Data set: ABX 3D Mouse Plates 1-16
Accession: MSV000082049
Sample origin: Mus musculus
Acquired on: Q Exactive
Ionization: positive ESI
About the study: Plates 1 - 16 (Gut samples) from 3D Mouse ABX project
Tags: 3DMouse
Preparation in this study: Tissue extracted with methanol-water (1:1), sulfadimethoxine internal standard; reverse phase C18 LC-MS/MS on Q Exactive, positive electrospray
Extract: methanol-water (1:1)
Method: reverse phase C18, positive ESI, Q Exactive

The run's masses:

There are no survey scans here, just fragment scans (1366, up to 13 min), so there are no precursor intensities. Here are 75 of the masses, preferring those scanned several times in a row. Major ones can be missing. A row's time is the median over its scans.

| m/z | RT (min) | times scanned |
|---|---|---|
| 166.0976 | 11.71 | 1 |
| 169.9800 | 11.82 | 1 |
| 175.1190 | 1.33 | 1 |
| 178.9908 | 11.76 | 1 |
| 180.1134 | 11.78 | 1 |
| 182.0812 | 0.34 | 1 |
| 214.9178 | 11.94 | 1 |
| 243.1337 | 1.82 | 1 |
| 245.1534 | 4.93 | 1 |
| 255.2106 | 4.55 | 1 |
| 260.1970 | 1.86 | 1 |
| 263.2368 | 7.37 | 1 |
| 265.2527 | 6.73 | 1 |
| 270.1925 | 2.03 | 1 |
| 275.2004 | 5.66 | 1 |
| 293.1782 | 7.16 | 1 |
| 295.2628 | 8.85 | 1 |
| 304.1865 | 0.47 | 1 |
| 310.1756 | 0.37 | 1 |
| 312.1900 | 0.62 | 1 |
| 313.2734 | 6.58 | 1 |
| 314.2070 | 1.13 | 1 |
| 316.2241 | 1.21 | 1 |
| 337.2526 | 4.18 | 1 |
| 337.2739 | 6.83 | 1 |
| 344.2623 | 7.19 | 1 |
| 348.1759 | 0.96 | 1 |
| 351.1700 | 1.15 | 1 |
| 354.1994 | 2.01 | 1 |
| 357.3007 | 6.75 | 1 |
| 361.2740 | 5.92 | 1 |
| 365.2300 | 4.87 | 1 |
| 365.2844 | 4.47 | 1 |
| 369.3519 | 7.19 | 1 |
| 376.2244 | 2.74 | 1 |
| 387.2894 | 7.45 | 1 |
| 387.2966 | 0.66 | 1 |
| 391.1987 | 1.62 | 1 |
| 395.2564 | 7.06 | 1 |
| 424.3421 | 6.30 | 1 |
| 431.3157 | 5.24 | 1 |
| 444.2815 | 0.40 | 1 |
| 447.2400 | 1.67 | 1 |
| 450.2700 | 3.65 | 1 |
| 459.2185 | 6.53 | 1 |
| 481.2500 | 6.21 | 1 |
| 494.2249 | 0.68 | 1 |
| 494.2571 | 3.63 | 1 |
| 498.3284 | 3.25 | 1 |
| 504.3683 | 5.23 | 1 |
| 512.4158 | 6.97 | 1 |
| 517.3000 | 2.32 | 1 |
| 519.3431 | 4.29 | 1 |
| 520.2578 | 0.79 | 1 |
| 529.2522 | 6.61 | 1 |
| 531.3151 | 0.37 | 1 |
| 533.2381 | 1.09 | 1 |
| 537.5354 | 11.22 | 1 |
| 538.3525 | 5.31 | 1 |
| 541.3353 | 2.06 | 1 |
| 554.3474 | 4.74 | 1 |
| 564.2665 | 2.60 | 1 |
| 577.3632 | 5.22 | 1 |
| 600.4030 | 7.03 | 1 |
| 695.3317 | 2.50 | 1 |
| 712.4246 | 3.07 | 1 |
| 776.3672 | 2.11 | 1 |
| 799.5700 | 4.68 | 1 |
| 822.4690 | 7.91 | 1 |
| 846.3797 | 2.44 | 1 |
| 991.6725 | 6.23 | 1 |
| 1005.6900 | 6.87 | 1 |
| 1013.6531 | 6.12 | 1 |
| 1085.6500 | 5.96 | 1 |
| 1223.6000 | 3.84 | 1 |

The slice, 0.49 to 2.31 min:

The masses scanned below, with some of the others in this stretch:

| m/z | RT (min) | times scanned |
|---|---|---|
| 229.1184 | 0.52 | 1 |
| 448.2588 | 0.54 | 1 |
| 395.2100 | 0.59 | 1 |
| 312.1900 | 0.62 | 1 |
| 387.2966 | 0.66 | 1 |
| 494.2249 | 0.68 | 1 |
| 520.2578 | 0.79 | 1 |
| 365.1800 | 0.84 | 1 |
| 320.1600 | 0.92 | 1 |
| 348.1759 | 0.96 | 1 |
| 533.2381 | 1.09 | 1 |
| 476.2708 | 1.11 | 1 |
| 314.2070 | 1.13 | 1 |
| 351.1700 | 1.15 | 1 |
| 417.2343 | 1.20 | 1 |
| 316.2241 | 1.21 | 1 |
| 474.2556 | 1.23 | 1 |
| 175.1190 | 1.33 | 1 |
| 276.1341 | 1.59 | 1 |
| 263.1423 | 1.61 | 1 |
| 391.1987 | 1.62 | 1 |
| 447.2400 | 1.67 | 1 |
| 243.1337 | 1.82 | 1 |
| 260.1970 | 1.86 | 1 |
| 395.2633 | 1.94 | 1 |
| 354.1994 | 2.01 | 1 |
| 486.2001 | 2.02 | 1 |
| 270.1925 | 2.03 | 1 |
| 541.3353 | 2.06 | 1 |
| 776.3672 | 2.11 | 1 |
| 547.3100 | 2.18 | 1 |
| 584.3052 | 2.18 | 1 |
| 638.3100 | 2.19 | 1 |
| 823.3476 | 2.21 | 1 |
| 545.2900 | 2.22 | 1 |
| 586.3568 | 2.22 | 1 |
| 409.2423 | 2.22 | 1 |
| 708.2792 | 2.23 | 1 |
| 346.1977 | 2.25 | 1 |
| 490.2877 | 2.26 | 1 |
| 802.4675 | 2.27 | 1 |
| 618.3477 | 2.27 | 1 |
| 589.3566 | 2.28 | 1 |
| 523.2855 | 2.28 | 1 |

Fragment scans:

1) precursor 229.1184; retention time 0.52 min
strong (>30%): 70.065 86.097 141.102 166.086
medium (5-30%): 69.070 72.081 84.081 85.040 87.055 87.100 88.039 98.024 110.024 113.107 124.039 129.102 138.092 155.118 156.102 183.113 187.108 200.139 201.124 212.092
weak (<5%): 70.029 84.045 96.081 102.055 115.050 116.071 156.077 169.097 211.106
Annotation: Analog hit: aspartylleucine | CC(C)CC(NC(=O)C(N)CC(=O)O)C(=O)O | [M+H]+ | delta -18.0106 | -H2O. That gives C10H17N2O4+. The formula is firmer than the structure.
Peaks:
212.092 C10H14NO4+ loss of NH3
201.124 C9H17N2O3+ loss of CO
187.108 C8H15N2O3+ loss of C2H2O
183.113 C9H15N2O2+ loss of CH2O2
169.097 C8H13N2O2+ loss of C2H4O2
166.086 C9H12NO2+ loss of CH5NO2
156.102 C8H14NO2+ loss of C2H3NO2
155.118 C8H15N2O+ loss of C2H2O3
141.102 C7H13N2O+ loss of C3H4O3
138.092 C8H12NO+ loss of C2H5NO3
124.039 C6H6NO2+ loss of C4H11NO2
116.071 C5H10NO2+ loss of C5H7NO2
115.050 C4H7N2O2+ loss of C6H10O2
113.107 C6H13N2+ loss of C4H4O4
110.024 C5H4NO2+ loss of C5H13NO2
98.024 C4H4NO2+ loss of C6H13NO2
88.039 C3H6NO2+ loss of C7H11NO2
87.055 C3H7N2O+ loss of C7H10O3
86.097 C5H12N+ loss of C5H5NO4
85.040 C3H5N2O+ loss of C7H12O3
84.081 C5H10N+ loss of C5H7NO4
84.045 C4H6NO+ loss of C6H11NO3
72.081 C4H10N+ loss of C6H7NO4
70.065 C4H8N+ loss of C6H9NO4
70.029 C3H4NO+ loss of C7H13NO3
69.070 C5H9+ loss of C5H8N2O4

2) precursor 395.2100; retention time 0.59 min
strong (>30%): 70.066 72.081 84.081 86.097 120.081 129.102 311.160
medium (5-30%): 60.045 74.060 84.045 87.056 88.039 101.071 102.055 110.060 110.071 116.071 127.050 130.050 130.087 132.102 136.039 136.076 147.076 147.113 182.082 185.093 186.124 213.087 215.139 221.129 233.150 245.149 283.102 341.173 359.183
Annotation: Small ions: 147.113 C6H15N2O2+, 147.076 C5H11N2O3+, 136.076 C8H10NO+, 132.102 C6H14NO2+, 130.087 C6H12NO2+, 130.050 C5H8NO3+, 127.050 C5H7N2O2+, 120.081 C8H10N+, 116.071 C5H10NO2+, 110.071 C5H8N3+, 110.060 C6H8NO+, 102.055 C4H8NO2+, 101.071 C4H9N2O+, 88.039 C3H6NO2+, 87.056 C3H7N2O+, 86.097 C5H12N+, 84.081 C5H10N+, 84.045 C4H6NO+, 74.060 C3H8NO+, 72.081 C4H10N+, 70.066 C4H8N+, 60.045 C2H6NO+. Formula: undetermined. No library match.

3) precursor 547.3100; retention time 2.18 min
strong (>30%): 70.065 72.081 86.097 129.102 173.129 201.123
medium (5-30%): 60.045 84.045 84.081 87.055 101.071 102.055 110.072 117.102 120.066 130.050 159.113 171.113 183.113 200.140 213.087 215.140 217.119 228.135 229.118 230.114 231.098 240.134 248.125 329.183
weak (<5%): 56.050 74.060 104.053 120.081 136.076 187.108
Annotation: Tentative composition C23H43N6O9+. Likely class: Carboxylic acids and derivatives.
Peaks:
329.183 C14H25N4O5+
248.125 C9H18N3O5+
240.134 C11H18N3O3+
231.098 C9H15N2O5+
230.114 C9H16N3O4+
229.118 C10H17N2O4+
228.135 C10H18N3O3+
217.119 C9H17N2O4+
215.140 C10H19N2O3+
213.087 C9H13N2O4+
201.123 C9H17N2O3+
200.140 C9H18N3O2+
187.108 C8H15N2O3+
183.113 C9H15N2O2+
173.129 C8H17N2O2+
171.113 C8H15N2O2+
159.113 C7H15N2O2+
136.076 C8H10NO+
130.050 C5H8NO3+
120.081 C8H10N+
120.066 C4H10NO3+
117.102 C5H13N2O+
110.072 C5H8N3+
102.055 C4H8NO2+
101.071 C4H9N2O+
87.055 C3H7N2O+
86.097 C5H12N+
84.081 C5H10N+
84.045 C4H6NO+
74.060 C3H8NO+
72.081 C4H10N+
70.065 C4H8N+
60.045 C2H6NO+
56.050 C3H6N+

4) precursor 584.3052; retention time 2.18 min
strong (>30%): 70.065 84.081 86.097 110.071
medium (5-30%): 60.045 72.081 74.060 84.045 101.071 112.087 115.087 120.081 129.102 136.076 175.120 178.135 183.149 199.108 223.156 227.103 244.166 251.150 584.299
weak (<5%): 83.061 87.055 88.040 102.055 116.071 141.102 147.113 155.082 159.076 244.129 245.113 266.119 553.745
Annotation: C25H42N7O9+; most likely C25H41N7O9 as [M+H]+. No structure assigned. A better scan would help confirm this.
Peaks:
584.299 precursor
251.150 C12H19N4O2+
245.113 C10H17N2O5+
244.166 C11H22N3O3+
244.129 C10H18N3O4+
227.103 C10H15N2O4+
223.156 C11H19N4O+
199.108 C9H15N2O3+
183.149 C10H19N2O+
178.135 C10H16N3+
175.120 C6H15N4O2+
155.082 C7H11N2O2+
147.113 C6H15N2O2+
136.076 C8H10NO+
120.081 C8H10N+
116.071 C5H10NO2+
115.087 C5H11N2O+
112.087 C5H10N3+
110.071 C5H8N3+
101.071 C4H9N2O+
87.055 C3H7N2O+
86.097 C5H12N+
84.081 C5H10N+
84.045 C4H6NO+
74.060 C3H8NO+
72.081 C4H10N+
70.065 C4H8N+
60.045 C2H6NO+

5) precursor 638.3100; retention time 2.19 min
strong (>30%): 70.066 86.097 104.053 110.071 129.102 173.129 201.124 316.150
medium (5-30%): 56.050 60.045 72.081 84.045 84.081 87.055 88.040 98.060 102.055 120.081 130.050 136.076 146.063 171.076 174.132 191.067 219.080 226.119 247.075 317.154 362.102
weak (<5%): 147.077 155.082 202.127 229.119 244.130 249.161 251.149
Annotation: Small ions: 173.129 C8H17N2O2+, 171.076 C7H11N2O3+, 136.076 C8H10NO+, 130.050 C5H8NO3+, 120.081 C8H10N+, 110.071 C5H8N3+, 102.055 C4H8NO2+, 98.060 C5H8NO+, 88.040 C3H6NO2+, 87.055 C3H7N2O+, 86.097 C5H12N+, 84.081 C5H10N+, 84.045 C4H6NO+, 72.081 C4H10N+, 70.066 C4H8N+, 60.045 C2H6NO+, 56.050 C3H6N+. Formula candidates: C31H48N3O9S+, score 0.10. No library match.

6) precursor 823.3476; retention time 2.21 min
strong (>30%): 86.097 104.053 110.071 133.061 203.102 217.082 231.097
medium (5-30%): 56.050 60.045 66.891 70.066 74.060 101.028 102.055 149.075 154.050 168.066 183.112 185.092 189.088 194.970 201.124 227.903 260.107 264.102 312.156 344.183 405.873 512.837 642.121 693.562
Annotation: C32H55N8O15S+; most likely C32H54N8O15S as [M+H]+. No structure assigned. Likely class: Carboxylic acids and derivatives.
Peaks:
231.097 C9H15N2O5+
203.102 C8H15N2O4+
201.124 C9H17N2O3+
194.970 C3H3N2O6S+
183.112 C9H15N2O2+
154.050 C7H8NO3+
149.075 C5H13N2OS+
133.061 C4H9N2O3+
110.071 C5H8N3+
104.053 C4H10NS+
102.055 C4H8NO2+
86.097 C5H12N+
74.060 C3H8NO+
70.066 C4H8N+
60.045 C2H6NO+
56.050 C3H6N+

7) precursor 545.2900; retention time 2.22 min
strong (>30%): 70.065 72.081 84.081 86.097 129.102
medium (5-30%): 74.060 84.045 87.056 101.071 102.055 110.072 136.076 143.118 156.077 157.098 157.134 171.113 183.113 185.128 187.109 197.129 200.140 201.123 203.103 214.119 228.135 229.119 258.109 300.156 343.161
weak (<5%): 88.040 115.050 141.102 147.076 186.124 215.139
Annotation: Small ions: 171.113 C8H15N2O2+, 157.134 C8H17N2O+, 157.098 C7H13N2O2+, 156.077 C6H10N3O2+, 143.118 C7H15N2O+, 136.076 C8H10NO+, 110.072 C5H8N3+, 102.055 C4H8NO2+, 101.071 C4H9N2O+, 87.056 C3H7N2O+, 86.097 C5H12N+, 84.081 C5H10N+, 84.045 C4H6NO+, 74.060 C3H8NO+, 72.081 C4H10N+, 70.065 C4H8N+. Formula: undetermined. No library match.

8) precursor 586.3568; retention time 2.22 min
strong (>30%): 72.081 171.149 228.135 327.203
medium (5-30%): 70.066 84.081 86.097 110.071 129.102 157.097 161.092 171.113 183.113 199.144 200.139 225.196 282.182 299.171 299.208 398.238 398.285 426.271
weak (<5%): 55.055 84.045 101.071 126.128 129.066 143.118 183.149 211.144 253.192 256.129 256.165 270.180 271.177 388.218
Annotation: C26H48N7O8+; most likely C26H47N7O8 as [M+H]+. No structure assigned.
Peaks:
426.271 C20H36N5O5+ loss of C6H12N2O3
388.218 C16H30N5O6+ loss of C10H18N2O2
299.208 C14H27N4O3+
282.182 C14H24N3O3+
253.192 C14H25N2O2+
228.135 C10H18N3O3+
225.196 C13H25N2O+
199.144 C10H19N2O2+
183.113 C9H15N2O2+
171.149 C9H19N2O+
171.113 C8H15N2O2+
161.092 C6H13N2O3+
157.097 C7H13N2O2+
143.118 C7H15N2O+
129.066 C5H9N2O2+
110.071 C5H8N3+
86.097 C5H12N+
84.081 C5H10N+
72.081 C4H10N+
70.066 C4H8N+

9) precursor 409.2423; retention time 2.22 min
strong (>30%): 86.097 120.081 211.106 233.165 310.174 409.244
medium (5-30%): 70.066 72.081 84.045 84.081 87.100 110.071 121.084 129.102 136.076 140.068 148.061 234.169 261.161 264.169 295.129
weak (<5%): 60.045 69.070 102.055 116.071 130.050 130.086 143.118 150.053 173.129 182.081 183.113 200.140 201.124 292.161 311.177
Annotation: C18H34N4NaO5+; most likely C18H34N4O5 as [M+Na]+. No structure assigned. Another ion of the same compound would help confirm this.
Peaks:
409.244 precursor
310.174 C13H25N3NaO4+ loss of C5H9NO
264.169 C12H23N3NaO2+ loss of C6H11NO3
233.165 C14H21N2O+
211.106 C8H16N2NaO3+ loss of C10H18N2O2
201.124 C9H17N2O3+
200.140 C9H18N3O2+
148.061 C5H10NO4+
140.068 C5H11NNaO2+
136.076 C8H10NO+
120.081 C8H10N+
110.071 C5H8N3+
102.055 C4H8NO2+
86.097 C5H12N+
84.081 C5H10N+
84.045 C4H6NO+
72.081 C4H10N+
70.066 C4H8N+

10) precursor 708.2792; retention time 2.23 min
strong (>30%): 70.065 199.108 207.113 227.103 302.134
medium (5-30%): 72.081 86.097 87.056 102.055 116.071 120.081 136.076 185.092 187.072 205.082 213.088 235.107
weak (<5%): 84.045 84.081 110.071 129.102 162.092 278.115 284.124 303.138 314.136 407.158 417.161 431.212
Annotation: Small ions: 136.076 C8H10NO+, 120.081 C8H10N+, 116.071 C5H10NO2+, 102.055 C4H8NO2+, 87.056 C3H7N2O+, 86.097 C5H12N+, 72.081 C4H10N+, 70.065 C4H8N+. Formula candidates: C27H47N3NaO17+, score 0.21. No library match.

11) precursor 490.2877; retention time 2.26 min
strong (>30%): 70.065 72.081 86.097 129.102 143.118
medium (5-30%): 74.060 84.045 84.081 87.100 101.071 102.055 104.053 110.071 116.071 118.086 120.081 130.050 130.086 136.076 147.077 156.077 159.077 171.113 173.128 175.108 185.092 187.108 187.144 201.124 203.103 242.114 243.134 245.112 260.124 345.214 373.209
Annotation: C21H40N5O8+; most likely C21H39N5O8 as [M+H]+. No structure assigned.
Peaks:
373.209 C16H29N4O6+ loss of C5H11NO2
345.214 C15H29N4O5+ loss of C6H11NO3
260.124 C10H18N3O5+
243.134 C11H19N2O4+
242.114 C10H16N3O4+
203.103 C8H15N2O4+
201.124 C9H17N2O3+
187.144 C9H19N2O2+
187.108 C8H15N2O3+
185.092 C8H13N2O3+
175.108 C7H15N2O3+
173.128 C8H17N2O2+
171.113 C8H15N2O2+
159.077 C6H11N2O3+
156.077 C6H10N3O2+
147.077 C5H11N2O3+
143.118 C7H15N2O+
136.076 C8H10NO+
130.086 C6H12NO2+
130.050 C5H8NO3+
120.081 C8H10N+
118.086 C5H12NO2+
116.071 C5H10NO2+
110.071 C5H8N3+
102.055 C4H8NO2+
101.071 C4H9N2O+
86.097 C5H12N+
84.081 C5H10N+
84.045 C4H6NO+
74.060 C3H8NO+
72.081 C4H10N+
70.065 C4H8N+

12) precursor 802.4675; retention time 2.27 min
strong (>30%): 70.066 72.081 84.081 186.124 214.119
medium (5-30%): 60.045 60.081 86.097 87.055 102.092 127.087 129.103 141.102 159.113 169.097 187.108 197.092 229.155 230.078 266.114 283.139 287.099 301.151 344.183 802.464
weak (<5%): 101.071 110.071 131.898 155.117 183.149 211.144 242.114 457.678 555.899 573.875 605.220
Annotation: Small ions: 169.097 C8H13N2O2+, 159.113 C7H15N2O2+, 141.102 C7H13N2O+, 127.087 C6H11N2O+, 102.092 C5H12NO+, 87.055 C3H7N2O+, 86.097 C5H12N+, 84.081 C5H10N+, 72.081 C4H10N+, 70.066 C4H8N+, 60.081 C3H10N+, 60.045 C2H6NO+. Formula: undetermined. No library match.

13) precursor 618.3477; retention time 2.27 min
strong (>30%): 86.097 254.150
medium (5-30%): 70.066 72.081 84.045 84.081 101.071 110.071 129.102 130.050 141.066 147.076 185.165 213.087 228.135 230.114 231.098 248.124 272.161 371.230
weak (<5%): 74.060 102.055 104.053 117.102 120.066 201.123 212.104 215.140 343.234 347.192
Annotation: Tentative composition C26H48N7O10+.
Possible structures for C26H47N7O10 [M+H]+ (probability):
CC(C)CC(NC(=O)C(NC(=O)CN)C(C)O)C(=O)NC(C(=O)NC(CCC(N)=O)C(=O)NC(C(=O)O)C(C)O)C(C)C (in silico), p=0.12
other, p=0.88
Peaks:
343.234 C16H31N4O4+
272.161 C12H22N3O4+
254.150 C12H20N3O3+
248.124 C9H18N3O5+
231.098 C9H15N2O5+
230.114 C9H16N3O4+
228.135 C10H18N3O3+
213.087 C9H13N2O4+
212.104 C9H14N3O3+
185.165 C10H21N2O+
147.076 C5H11N2O3+
141.066 C6H9N2O2+
130.050 C5H8NO3+
110.071 C5H8N3+
102.055 C4H8NO2+
101.071 C4H9N2O+
86.097 C5H12N+
84.081 C5H10N+
84.045 C4H6NO+
74.060 C3H8NO+
72.081 C4H10N+
70.066 C4H8N+

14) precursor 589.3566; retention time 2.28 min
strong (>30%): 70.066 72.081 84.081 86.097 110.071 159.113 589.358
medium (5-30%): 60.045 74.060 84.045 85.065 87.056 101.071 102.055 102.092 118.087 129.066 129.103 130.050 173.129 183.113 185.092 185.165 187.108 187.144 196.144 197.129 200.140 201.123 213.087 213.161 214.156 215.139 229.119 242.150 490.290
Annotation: Small ions: 159.113 C7H15N2O2+, 130.050 C5H8NO3+, 129.066 C5H9N2O2+, 118.087 C5H12NO2+, 110.071 C5H8N3+, 102.092 C5H12NO+, 102.055 C4H8NO2+, 101.071 C4H9N2O+, 87.056 C3H7N2O+, 86.097 C5H12N+, 85.065 C5H9O+, 84.081 C5H10N+, 84.045 C4H6NO+, 74.060 C3H8NO+, 72.081 C4H10N+, 70.066 C4H8N+, 60.045 C2H6NO+. Formula: undetermined. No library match.

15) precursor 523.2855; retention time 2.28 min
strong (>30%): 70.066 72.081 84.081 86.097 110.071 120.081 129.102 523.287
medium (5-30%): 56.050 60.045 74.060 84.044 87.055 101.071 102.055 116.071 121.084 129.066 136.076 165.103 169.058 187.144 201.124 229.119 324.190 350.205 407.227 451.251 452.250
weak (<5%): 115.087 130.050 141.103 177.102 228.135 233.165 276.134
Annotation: C22H40N6NaO7+; most likely C22H40N6O7 as [M+Na]+. No structure assigned. Another ion of the same compound would help confirm this.
Peaks:
523.287 precursor
407.227 C18H32N4NaO5+ loss of C4H8N2O2
350.205 C16H29N3NaO4+ loss of C6H11N3O3
324.190 C14H27N3NaO4+ loss of C8H13N3O3
276.134 C14H18N3O3+
233.165 C14H21N2O+
229.119 C10H17N2O4+
228.135 C10H18N3O3+
201.124 C9H17N2O3+
187.144 C9H19N2O2+
177.102 C10H13N2O+
169.058 C5H10N2NaO3+
165.103 C9H13N2O+
136.076 C8H10NO+
130.050 C5H8NO3+
129.066 C5H9N2O2+
120.081 C8H10N+
116.071 C5H10NO2+
110.071 C5H8N3+
102.055 C4H8NO2+
101.071 C4H9N2O+
87.055 C3H7N2O+
86.097 C5H12N+
84.081 C5H10N+
84.044 C4H6NO+
74.060 C3H8NO+
72.081 C4H10N+
70.066 C4H8N+
60.045 C2H6NO+
56.050 C3H6N+

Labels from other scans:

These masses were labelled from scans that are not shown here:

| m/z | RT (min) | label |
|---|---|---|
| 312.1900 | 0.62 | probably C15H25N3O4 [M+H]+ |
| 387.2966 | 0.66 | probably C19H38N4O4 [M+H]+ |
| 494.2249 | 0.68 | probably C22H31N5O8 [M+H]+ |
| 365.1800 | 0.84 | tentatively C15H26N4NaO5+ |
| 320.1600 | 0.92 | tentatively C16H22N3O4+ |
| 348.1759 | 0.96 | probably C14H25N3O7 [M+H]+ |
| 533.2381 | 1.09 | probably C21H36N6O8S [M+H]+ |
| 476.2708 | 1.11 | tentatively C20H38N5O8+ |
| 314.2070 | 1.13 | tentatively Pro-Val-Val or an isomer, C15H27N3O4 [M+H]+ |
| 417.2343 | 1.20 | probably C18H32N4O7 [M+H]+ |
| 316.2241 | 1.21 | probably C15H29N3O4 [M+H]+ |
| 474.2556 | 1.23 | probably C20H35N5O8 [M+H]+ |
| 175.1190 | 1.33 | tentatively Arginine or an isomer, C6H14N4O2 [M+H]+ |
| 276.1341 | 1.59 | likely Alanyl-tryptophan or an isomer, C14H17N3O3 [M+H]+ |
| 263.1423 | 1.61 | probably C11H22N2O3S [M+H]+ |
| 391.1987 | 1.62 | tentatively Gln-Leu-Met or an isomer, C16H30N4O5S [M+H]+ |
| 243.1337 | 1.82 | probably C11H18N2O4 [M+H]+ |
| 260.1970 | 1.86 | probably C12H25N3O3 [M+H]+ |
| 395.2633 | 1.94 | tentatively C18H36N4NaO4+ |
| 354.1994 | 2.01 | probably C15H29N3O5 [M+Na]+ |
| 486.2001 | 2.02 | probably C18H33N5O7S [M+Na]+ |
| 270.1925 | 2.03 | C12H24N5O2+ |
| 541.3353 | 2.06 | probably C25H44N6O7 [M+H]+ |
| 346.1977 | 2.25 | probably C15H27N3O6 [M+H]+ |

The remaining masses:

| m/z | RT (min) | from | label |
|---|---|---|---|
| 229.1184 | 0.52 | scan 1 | C10H17N2O4+ |
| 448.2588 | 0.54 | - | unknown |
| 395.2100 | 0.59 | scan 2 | unknown |
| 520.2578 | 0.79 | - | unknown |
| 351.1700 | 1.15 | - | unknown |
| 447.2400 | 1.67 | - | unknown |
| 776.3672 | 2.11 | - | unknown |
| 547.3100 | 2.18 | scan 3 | tentatively C23H43N6O9+ |
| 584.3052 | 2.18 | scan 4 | probably C25H41N7O9 [M+H]+ |
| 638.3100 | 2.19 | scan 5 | unknown |
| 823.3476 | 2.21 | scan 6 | probably C32H54N8O15S [M+H]+ |
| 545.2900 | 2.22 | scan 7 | unknown |
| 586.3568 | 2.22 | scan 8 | probably C26H47N7O8 [M+H]+ |
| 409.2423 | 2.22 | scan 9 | probably C18H34N4O5 [M+Na]+ |
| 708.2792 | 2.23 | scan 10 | unknown |
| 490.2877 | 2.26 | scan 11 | probably C21H39N5O8 [M+H]+ |
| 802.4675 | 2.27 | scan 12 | unknown |
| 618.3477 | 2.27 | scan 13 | tentatively C26H48N7O10+ |
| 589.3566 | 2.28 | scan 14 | unknown |
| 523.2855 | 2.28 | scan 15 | probably C22H40N6O7 [M+Na]+ |